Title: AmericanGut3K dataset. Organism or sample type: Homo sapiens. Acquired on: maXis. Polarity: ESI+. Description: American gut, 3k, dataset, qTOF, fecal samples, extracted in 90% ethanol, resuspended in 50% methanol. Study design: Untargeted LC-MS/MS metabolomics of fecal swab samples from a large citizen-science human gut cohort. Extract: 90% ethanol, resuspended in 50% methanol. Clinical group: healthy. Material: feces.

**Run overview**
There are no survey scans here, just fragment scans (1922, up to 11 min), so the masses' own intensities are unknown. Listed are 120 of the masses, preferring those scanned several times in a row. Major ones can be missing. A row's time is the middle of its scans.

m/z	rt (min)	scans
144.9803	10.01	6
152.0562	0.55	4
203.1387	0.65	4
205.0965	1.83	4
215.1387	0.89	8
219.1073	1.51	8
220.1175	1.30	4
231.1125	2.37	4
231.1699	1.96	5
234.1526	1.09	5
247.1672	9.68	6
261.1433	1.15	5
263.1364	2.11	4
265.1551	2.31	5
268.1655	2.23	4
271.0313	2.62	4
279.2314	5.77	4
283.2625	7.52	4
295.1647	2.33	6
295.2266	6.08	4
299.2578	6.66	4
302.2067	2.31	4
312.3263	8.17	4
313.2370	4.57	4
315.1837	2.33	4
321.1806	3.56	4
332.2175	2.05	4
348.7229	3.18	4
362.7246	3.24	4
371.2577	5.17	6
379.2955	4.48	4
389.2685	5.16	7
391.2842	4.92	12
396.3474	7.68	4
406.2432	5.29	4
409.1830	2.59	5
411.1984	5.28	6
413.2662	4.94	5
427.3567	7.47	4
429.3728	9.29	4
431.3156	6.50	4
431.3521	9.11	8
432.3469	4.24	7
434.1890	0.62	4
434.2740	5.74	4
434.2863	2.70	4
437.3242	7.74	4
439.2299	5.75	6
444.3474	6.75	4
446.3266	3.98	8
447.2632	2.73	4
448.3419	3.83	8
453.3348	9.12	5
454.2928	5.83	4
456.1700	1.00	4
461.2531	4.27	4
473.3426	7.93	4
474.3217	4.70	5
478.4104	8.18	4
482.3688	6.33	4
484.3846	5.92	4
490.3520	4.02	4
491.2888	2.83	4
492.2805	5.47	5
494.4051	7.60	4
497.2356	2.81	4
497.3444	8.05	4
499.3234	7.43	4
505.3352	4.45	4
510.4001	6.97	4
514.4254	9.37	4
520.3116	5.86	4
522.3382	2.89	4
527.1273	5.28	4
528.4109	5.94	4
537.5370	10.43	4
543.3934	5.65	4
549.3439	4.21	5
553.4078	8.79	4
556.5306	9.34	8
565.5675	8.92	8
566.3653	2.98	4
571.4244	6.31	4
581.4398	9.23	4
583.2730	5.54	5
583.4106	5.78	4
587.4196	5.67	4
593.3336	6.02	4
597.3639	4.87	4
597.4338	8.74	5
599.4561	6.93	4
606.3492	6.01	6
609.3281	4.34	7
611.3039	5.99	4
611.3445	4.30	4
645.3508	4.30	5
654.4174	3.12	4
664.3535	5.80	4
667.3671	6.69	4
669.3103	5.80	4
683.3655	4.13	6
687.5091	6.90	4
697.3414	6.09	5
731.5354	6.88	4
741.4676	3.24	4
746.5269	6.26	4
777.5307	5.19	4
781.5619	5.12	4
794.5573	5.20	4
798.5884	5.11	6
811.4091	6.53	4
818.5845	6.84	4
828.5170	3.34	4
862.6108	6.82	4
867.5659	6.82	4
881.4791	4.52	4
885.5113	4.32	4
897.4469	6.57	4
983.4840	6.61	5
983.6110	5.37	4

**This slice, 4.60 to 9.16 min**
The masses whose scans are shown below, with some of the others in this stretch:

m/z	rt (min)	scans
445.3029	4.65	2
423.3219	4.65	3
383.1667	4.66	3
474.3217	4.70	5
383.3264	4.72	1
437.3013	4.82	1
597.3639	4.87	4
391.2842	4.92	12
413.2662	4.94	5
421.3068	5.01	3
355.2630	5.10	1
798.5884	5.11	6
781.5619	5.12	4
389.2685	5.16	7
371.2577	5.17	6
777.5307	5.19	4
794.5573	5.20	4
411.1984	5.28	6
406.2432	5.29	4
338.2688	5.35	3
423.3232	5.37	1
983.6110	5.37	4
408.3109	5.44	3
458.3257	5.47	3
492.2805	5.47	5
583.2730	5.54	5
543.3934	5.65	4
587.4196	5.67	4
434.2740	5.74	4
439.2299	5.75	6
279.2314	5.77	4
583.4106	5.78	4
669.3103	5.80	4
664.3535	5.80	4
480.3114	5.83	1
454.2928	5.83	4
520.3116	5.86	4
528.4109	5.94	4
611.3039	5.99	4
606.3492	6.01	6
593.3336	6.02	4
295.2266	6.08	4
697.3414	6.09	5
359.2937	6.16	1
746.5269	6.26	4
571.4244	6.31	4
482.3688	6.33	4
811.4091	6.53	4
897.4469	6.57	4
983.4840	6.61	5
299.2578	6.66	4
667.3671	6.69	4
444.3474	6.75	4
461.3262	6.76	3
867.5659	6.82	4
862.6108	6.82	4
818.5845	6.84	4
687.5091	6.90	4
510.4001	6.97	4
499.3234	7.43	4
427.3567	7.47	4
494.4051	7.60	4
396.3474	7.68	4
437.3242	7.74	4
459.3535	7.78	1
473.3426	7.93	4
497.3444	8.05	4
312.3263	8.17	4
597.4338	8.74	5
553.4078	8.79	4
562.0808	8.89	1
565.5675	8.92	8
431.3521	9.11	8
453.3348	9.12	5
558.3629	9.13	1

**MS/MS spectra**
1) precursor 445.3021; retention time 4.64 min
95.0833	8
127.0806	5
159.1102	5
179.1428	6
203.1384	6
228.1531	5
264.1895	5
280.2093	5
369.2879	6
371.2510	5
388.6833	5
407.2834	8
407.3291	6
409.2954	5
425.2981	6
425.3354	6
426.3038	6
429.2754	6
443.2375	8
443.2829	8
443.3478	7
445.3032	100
The ion is C24H42N2NaO4+. Another ion of the same compound would help confirm this.

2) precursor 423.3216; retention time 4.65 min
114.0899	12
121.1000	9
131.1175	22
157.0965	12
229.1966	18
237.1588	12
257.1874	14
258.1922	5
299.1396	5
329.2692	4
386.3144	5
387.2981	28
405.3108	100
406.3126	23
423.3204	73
C24H43N2O4+; most likely C24H42N2O4 as [M+H]+. No structure assigned.
Fragment ions: 423.3204 C24H43N2O4+ (precursor); 405.3108 C24H41N2O3+; 387.2981 C24H39N2O2+; 329.2692 C19H37O4+; 237.1588 C13H21N2O2+; 157.0965 C7H13N2O2+; 131.1175 C6H15N2O+; 121.1000 C9H13+

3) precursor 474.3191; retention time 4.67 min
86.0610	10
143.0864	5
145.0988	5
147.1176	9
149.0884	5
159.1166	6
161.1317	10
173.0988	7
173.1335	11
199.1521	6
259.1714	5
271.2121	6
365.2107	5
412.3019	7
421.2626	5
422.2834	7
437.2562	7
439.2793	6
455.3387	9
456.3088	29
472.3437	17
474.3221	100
Ion formula probably C28H44NO5+. A better scan would help confirm this.

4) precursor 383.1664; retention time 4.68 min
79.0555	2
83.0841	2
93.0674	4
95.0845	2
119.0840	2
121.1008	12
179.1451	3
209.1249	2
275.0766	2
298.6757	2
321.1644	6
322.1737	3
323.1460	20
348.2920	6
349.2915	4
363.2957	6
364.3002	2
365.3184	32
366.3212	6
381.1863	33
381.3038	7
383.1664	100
Ion formula probably C17H28NaO8+. A better scan would help confirm this.

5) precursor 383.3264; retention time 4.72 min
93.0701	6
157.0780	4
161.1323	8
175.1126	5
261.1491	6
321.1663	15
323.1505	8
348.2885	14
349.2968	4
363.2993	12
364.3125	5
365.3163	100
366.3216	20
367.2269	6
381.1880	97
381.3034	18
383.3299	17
The ion is C22H43N2O3+. A better scan would help confirm this.

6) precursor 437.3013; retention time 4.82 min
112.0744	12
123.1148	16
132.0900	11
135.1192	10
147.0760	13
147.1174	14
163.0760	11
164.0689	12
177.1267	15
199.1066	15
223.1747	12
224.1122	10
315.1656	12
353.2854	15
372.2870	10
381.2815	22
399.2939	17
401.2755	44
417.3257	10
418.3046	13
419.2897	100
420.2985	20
Ion formula probably C24H41N2O5+.
Fragment ions: 420.2985 C24H40N2O4+•; 419.2897 C24H39N2O4+; 199.1066 C9H15N2O3+; 177.1267 C12H17O+; 163.0760 C10H11O2+; 147.1174 C11H15+; 147.0760 C5H11N2O3+; 112.0744 C6H10NO+

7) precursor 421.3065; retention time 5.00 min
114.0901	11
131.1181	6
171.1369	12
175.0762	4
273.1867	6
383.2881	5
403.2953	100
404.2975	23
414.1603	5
The ion is C24H41N2O4+.
Fragment ions: 403.2953 C24H39N2O3+; 383.2881 C21H39N2O4+; 171.1369 C10H19O2+; 131.1181 C6H15N2O+; 114.0901 C6H12NO+

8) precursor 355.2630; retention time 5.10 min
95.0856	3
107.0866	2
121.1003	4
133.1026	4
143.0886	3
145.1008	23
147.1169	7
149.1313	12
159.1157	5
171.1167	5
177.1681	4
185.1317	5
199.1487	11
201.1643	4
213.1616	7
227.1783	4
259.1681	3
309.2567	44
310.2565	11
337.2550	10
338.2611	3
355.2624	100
The ion is C24H35O2+. Likely class: Steroids and steroid derivatives.
Fragment ions: 355.2624 C24H35O2+ (precursor); 309.2567 C23H33+; 259.1681 C17H23O2+; 227.1783 C17H23+; 201.1643 C15H21+; 199.1487 C15H19+; 185.1317 C14H17+; 171.1167 C13H15+; 159.1157 C12H15+; 149.1313 C11H17+; 147.1169 C11H15+; 145.1008 C11H13+; 121.1003 C9H13+; 95.0856 C7H11+

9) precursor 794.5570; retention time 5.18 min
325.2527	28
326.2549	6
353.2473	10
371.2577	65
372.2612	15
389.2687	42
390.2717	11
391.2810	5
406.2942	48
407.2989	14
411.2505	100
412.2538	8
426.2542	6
The ion is C48H76NO8+. Another ion of the same compound would help confirm this.
Fragment ions: 411.2505 C26H35O4+; 406.2942 C24H40NO4+; 391.2810 C24H39O4+; 389.2687 C24H37O4+; 371.2577 C24H35O3+; 353.2473 C24H33O2+; 325.2527 C23H33O+

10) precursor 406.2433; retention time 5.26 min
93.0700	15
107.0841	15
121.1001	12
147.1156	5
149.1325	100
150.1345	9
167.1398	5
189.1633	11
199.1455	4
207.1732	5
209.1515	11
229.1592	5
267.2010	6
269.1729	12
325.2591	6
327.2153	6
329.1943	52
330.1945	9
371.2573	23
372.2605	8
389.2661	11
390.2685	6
C19H36NO8+; most likely C19H32O8 as [M+NH4]+. No structure assigned. Likely class: Carboxylic acids and derivatives.
Fragment ions: 329.1943 C17H29O6+; 327.2153 C18H31O5+; 269.1729 C15H25O4+; 229.1592 C16H21O+; 207.1732 C14H23O+; 189.1633 C14H21+; 149.1325 C11H17+; 147.1156 C11H15+; 121.1001 C9H13+; 93.0700 C7H9+

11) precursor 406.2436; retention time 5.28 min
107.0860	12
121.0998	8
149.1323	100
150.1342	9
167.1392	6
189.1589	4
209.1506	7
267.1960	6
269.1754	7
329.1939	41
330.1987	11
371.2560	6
C19H36NO8+; most likely C19H32O8 as [M+NH4]+. No structure assigned.
Fragment ions: 329.1939 C17H29O6+; 269.1754 C15H25O4+; 267.1960 C16H27O3+; 149.1323 C11H17+; 107.0860 C8H11+

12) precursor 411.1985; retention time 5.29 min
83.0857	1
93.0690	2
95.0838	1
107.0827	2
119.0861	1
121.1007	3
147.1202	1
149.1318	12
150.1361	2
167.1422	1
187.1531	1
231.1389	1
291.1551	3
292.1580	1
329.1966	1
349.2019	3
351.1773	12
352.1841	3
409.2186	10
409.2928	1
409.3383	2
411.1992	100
Elutes with scan 10, and together they fit one molecule, C19H32O8, as [M+NH4]+ there and [M+Na]+ here. The ion is then C19H32NaO8+.
Fragment ions: 411.1992 C19H32NaO8+ (precursor); 351.1773 C17H28NaO6+; 329.1966 C17H29O6+; 291.1551 C15H24NaO4+; 167.1422 C11H19O+; 149.1318 C11H17+; 121.1007 C9H13+; 119.0861 C9H11+; 93.0690 C7H9+; 83.0857 C6H11+

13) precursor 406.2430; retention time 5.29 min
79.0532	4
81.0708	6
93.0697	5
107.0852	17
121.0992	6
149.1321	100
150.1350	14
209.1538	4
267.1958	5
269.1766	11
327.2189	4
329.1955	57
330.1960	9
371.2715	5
C19H36NO8+; most likely C19H32O8 as [M+NH4]+. No structure assigned. Likely class: Carboxylic acids and derivatives.
Fragment ions: 329.1955 C17H29O6+; 269.1766 C18H23NO+•; 267.1958 C16H27O3+; 209.1538 C13H21O2+; 149.1321 C11H17+; 107.0852 C8H11+; 93.0697 C7H9+; 79.0532 C6H7+

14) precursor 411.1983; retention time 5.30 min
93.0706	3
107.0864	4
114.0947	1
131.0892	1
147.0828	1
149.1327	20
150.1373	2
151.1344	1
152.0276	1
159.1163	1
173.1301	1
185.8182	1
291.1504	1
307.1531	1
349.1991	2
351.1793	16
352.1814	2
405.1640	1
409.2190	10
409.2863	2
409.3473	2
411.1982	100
Comes out with scan 10, and the two masses fit one molecule, C19H32O8, as [M+NH4]+ there and [M+Na]+ here. That would make the ion C19H32NaO8+.
Fragment ions: 411.1982 C19H32NaO8+ (precursor); 349.1991 C18H30NaO5+; 307.1531 C17H23O5+; 159.1163 C12H15+; 149.1327 C11H17+; 93.0706 C7H9+

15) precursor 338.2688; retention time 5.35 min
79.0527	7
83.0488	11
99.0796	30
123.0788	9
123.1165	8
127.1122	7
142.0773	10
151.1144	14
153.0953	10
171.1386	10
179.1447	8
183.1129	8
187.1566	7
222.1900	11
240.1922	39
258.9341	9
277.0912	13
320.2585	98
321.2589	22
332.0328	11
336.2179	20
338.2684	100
The ion is C20H36NO3+.
Fragment ions: 338.2684 C20H36NO3+ (precursor); 320.2585 C20H34NO2+; 171.1386 C10H19O2+; 127.1122 C8H15O+; 123.1165 C9H15+; 99.0796 C6H11O+; 83.0488 C5H7O+

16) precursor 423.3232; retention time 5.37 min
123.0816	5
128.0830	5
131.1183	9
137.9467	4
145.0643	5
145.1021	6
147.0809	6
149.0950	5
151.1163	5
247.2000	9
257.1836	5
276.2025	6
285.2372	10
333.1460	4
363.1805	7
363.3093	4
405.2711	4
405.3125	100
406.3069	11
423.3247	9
Ion formula probably C27H44NaO2+. Another ion of the same compound would help confirm this.
Fragment ions: 423.3247 C27H44NaO2+ (precursor); 405.3125 C27H42NaO+; 149.0950 C10H13O+; 147.0809 C10H11O+; 145.0643 C10H9O+

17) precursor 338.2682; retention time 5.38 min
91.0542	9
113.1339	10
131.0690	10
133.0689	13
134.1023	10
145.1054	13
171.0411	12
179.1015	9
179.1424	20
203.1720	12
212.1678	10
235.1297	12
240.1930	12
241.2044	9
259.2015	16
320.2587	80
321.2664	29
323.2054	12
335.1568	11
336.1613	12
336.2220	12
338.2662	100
The ion is C20H36NO3+.

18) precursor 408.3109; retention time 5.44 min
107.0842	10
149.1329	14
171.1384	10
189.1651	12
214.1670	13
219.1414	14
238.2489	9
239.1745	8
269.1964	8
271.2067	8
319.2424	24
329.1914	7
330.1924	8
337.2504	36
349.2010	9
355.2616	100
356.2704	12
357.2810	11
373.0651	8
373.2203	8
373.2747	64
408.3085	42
The ion is C24H42NO4+. Likely class: Steroids and steroid derivatives.
Possible structures for C24H38O4 [M+NH4]+ (probability): 3a,7k-chenodeoxy-cholic-acid, CC(CCC(=O)O)C1CCC2C3C(=O)CC4CC(O)CCC4(C)C3CCC12C: 26%; 7alpha-hydroxy-3-oxo-5beta-cholan-24-oate, CC(CCC(=O)O)C1CCC2C3C(O)CC4CC(=O)CCC4(C)C3CCC12C: 12%; CC(CCC(=O)O)C1CCC2C3CC(=O)C4CC(O)CCC4(C)C3CCC12C: 5%; not listed: 57%
Fragment ions: 408.3085 C24H42NO4+ (precursor); 373.2747 C24H37O3+; 356.2704 C24H36O2+•; 355.2616 C24H35O2+; 337.2504 C24H33O+; 319.2424 C24H31+; 171.1384 C10H19O2+; 149.1329 C11H17+

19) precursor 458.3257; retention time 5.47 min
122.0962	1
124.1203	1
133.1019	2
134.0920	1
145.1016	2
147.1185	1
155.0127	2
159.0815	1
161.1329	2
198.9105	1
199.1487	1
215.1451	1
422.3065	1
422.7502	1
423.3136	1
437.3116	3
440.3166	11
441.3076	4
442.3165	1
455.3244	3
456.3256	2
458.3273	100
The ion is C28H44NO4+.
Fragment ions: 440.3166 C28H42NO3+; 423.3136 C28H41NO2+•; 422.3065 C28H40NO2+; 199.1487 C15H19+; 161.1329 C12H17+; 145.1016 C11H13+; 133.1019 C10H13+; 122.0962 C8H12N+

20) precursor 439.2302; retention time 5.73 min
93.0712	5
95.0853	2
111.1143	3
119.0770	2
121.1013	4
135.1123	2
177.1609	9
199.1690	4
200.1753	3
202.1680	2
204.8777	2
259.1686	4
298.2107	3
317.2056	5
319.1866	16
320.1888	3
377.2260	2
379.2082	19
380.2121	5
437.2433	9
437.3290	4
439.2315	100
C21H36NaO8+; most likely C21H36O8 as [M+Na]+. No structure assigned. Likely class: Carboxylic acids and derivatives.
Fragment ions: 439.2315 C21H36NaO8+ (precursor); 379.2082 C19H32NaO6+; 319.1866 C17H28NaO4+; 199.1690 C12H23O2+; 121.1013 C9H13+; 95.0853 C7H11+

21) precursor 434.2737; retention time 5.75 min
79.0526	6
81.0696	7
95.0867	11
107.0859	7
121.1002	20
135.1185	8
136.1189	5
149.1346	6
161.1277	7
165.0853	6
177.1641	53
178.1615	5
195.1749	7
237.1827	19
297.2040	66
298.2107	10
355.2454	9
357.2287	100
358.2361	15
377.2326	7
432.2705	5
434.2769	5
Elutes with scan 20, and the two masses fit one molecule, C21H36O8, as [M+Na]+ there and [M+NH4]+ here. So this ion is probably C21H40NO8+.
Possible structures for C21H36O8 [M+NH4]+ (probability): [7-acetyloxy-4,4-bis(3-acetyloxypropyl)heptyl] acetate, CC(=O)OCCCC(CCCOC(C)=O)(CCCOC(C)=O)CCCOC(C)=O: 7%; [(2S,3S,4R)-2,3,4-triacetyloxytridecyl] acetate, CCCCCCCCCC(OC(C)=O)C(OC(C)=O)C(COC(C)=O)OC(C)=O: 5%; not listed: 88%
Fragment ions: 357.2287 C19H33O6+; 355.2454 C20H35O5+; 297.2040 C17H29O4+; 195.1749 C13H23O+; 177.1641 C13H21+; 121.1002 C9H13+; 107.0859 C8H11+; 81.0696 C6H9+

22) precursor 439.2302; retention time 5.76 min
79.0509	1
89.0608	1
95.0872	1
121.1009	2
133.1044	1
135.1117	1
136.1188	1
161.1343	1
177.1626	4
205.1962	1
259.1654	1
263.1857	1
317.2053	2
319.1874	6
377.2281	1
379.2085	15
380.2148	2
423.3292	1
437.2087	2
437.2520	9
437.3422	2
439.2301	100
C21H36NaO8+; most likely C21H36O8 as [M+Na]+. No structure assigned. Likely class: Carboxylic acids and derivatives.
Fragment ions: 439.2301 C21H36NaO8+ (precursor); 379.2085 C19H32NaO6+; 377.2281 C20H34NaO5+; 319.1874 C17H28NaO4+; 263.1857 C13H27O5+; 259.1654 C15H24NaO2+; 177.1626 C13H21+; 121.1009 C9H13+

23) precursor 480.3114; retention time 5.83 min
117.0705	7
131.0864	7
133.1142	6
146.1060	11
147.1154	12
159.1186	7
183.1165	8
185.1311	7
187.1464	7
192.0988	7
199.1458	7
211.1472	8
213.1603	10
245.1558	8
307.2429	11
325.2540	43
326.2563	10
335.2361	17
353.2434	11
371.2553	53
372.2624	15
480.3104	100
Ion formula probably C23H47NO7P+. A better scan would help confirm this.
Fragment ions: 371.2553 C17H40O6P+; 353.2434 C17H38O5P+; 211.1472 C16H19+; 185.1311 C14H17+; 183.1165 C14H15+; 117.0705 C9H9+

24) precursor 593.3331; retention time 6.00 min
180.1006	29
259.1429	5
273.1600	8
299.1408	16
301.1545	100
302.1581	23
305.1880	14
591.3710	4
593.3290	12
C33H45N4O6+; most likely C33H44N4O6 as [M+H]+. No structure assigned. Likely class: Tetrapyrroles and derivatives.
Possible structures for C33H44N4O6 [M+H]+ (probability): Urobilinogen, CCC1=C(C)C(Cc2[nH]c(Cc3[nH]c(CC4NC(=O)C(C)=C4CC)c(C)c3CCC(=O)O)c(CCC(=O)O)c2C)NC1=O: 45%; not listed: 55%
Fragment ions: 593.3290 C33H45N4O6+ (precursor); 301.1545 C17H21N2O3+; 273.1600 C16H21N2O2+; 259.1429 C15H19N2O2+; 180.1006 C10H14NO2+

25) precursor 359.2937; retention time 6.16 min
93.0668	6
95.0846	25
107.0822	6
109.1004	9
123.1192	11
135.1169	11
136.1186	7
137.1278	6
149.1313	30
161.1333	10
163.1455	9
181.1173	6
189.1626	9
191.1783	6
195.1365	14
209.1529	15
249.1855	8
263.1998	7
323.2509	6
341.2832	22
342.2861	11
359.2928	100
The ion is C24H39O2+. Likely class: Steroids and steroid derivatives.
Fragment ions: 359.2928 C24H39O2+ (precursor); 341.2832 C24H37O+; 263.1998 C17H27O2+; 249.1855 C16H25O2+; 209.1529 C13H21O2+; 195.1365 C12H19O2+; 191.1783 C14H23+; 189.1626 C14H21+; 149.1313 C11H17+; 135.1169 C10H15+; 109.1004 C8H13+; 95.0846 C7H11+

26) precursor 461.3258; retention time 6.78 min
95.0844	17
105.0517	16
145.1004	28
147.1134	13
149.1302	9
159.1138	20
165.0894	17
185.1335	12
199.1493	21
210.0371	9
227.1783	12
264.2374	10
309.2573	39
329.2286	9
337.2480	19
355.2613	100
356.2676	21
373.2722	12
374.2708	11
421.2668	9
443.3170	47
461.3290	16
The ion is C28H45O5+. Likely class: Steroids and steroid derivatives.
Possible structures for C28H44O5 [M+H]+ (probability): CCOC(=O)C1CCC2(C)C(CCC3C2CC(=O)C2(C)C(C(C)CCC(=O)OC)CCC32)C1: 14%; CC(CCC(=O)OCC=CCO)C1CCC2C3CCC4CC(O)CCC4(C)C3CC(=O)C12C: 6%; CCOC(=O)CCC(C)C1CCC2C3CCC4CC(OC(C)=O)CCC4(C)C3CC(=O)C12C: 4%; not listed: 76%
Fragment ions: 461.3290 C28H45O5+ (precursor); 443.3170 C28H43O4+; 373.2722 C24H37O3+; 355.2613 C24H35O2+; 309.2573 C23H33+; 227.1783 C17H23+; 145.1004 C11H13+; 95.0844 C7H11+

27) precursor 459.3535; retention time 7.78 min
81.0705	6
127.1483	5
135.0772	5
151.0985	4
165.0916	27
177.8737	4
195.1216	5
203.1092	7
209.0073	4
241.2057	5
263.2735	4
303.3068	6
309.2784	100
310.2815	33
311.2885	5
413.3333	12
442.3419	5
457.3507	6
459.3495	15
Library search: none. No formula scored well. Small ions: 165.0916 C10H13O2+, 81.0705 C6H9+.

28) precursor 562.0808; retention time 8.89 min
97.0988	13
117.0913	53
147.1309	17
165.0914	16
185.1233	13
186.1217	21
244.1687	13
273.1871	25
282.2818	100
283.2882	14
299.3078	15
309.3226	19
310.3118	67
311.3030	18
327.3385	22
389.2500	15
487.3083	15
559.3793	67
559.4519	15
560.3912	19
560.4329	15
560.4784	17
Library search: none. No formula scored well. Small ions: 117.0913 C6H13O2+.

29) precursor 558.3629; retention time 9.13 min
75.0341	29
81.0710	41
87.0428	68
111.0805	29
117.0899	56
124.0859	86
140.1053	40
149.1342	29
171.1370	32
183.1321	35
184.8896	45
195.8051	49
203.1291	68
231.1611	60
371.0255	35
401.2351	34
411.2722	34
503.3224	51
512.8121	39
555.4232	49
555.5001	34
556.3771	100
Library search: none. No formula scored well. Small ions: 124.0859 C6H10N3+, 111.0805 C7H11O+.

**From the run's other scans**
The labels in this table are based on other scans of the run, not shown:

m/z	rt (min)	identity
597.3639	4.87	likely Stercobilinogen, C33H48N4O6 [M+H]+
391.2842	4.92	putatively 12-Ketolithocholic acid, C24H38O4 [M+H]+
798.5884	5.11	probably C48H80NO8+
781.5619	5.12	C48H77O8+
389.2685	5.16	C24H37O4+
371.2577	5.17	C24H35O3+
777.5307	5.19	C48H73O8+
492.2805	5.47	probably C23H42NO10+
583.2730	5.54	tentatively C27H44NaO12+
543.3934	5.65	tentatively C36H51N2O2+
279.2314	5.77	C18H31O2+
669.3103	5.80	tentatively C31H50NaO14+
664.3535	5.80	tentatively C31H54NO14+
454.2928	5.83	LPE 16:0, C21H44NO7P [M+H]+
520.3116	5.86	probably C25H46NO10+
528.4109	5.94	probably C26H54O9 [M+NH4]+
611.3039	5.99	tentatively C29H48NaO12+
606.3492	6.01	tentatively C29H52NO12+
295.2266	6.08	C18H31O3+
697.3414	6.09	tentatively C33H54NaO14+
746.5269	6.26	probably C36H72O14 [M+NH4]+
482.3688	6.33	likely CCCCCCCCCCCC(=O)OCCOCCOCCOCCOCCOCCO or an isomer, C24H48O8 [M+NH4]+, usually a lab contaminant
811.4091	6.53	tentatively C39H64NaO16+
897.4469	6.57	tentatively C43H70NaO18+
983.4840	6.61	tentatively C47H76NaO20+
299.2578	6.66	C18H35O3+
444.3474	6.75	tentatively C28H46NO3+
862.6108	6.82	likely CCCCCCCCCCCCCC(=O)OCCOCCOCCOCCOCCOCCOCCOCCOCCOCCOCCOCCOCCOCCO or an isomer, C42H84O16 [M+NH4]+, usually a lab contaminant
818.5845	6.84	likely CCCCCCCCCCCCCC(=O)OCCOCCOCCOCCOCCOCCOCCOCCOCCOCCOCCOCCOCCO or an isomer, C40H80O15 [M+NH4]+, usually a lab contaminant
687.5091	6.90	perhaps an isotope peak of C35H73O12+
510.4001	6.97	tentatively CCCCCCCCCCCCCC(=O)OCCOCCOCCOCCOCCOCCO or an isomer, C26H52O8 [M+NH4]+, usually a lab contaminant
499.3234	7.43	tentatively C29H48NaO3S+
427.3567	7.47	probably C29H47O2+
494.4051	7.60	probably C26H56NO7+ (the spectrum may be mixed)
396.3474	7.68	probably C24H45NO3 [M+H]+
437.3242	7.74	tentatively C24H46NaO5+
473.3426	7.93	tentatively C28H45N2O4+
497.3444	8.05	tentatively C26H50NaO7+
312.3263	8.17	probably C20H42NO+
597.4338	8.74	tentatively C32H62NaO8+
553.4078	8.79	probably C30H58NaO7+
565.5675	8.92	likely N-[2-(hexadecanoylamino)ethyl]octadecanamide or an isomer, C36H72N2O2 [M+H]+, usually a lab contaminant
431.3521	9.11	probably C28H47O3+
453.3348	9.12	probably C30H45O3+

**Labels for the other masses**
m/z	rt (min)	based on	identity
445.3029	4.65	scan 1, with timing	probably [M+Na]+ of the molecule that gives 423.3219 (C24H42N2O4)
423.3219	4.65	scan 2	probably C24H42N2O4 [M+H]+
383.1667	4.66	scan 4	tentatively C17H28NaO8+
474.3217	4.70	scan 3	tentatively C28H44NO5+
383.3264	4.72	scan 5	probably C22H43N2O3+
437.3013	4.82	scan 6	tentatively C24H41N2O5+
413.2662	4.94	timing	probably [M+Na]+ of the molecule that gives 391.2842 (putatively 12-Ketolithocholic acid)
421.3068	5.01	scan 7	C24H41N2O4+
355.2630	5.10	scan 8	C24H35O2+
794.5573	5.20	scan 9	probably C48H76NO8+
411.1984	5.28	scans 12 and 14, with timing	probably [M+Na]+ of the molecule that gives 406.2432 (C19H32O8)
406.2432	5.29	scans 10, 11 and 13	probably C19H32O8 [M+NH4]+
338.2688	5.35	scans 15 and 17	C20H36NO3+
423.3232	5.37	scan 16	tentatively C27H44NaO2+
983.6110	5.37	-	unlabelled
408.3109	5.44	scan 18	C24H42NO4+
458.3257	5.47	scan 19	C28H44NO4+
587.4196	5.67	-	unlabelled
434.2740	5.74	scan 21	probably C21H36O8 [M+NH4]+
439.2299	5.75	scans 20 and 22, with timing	probably [M+Na]+ of the molecule that gives 434.2740 (C21H36O8)
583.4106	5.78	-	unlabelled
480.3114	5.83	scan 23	tentatively C23H47NO7P+
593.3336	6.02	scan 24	probably C33H44N4O6 [M+H]+
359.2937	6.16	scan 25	C24H39O2+
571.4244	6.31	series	probably an ethoxylated polymer, in a series 44.026 Da apart in neutral mass
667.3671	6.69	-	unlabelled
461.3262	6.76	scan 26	C28H45O5+
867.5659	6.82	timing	probably [M+Na]+ of the molecule that gives 862.6108 (C42H84O16), usually a lab contaminant
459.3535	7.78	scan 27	unlabelled
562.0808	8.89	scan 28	unlabelled
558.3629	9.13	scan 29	unlabelled

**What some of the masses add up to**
- At 4.65 min, 2 masses probably come from one molecule, C24H42N2O4: 423.3219 [M+H]+ and 445.3029 [M+Na]+.
- At 4.92 min, 2 masses probably come from one molecule, putatively 12-Ketolithocholic acid (C24H38O4): 391.2842 [M+H]+ and 413.2662 [M+Na]+.
- At 5.29 min, 2 masses probably come from one molecule, C19H32O8: 406.2432 [M+NH4]+ and 411.1984 [M+Na]+.
- At 5.74 min, 2 masses probably come from one molecule, C21H36O8: 434.2740 [M+NH4]+ and 439.2299 [M+Na]+.
- At 6.82 min, 2 masses probably come from one molecule, likely CCCCCCCCCCCCCC(=O)OCCOCCOCCOCCOCCOCCOCCOCCOCCOCCOCCOCCOCCOCCO or an isomer (C42H84O16), usually a lab contaminant: 862.6108 [M+NH4]+ and 867.5659 [M+Na]+.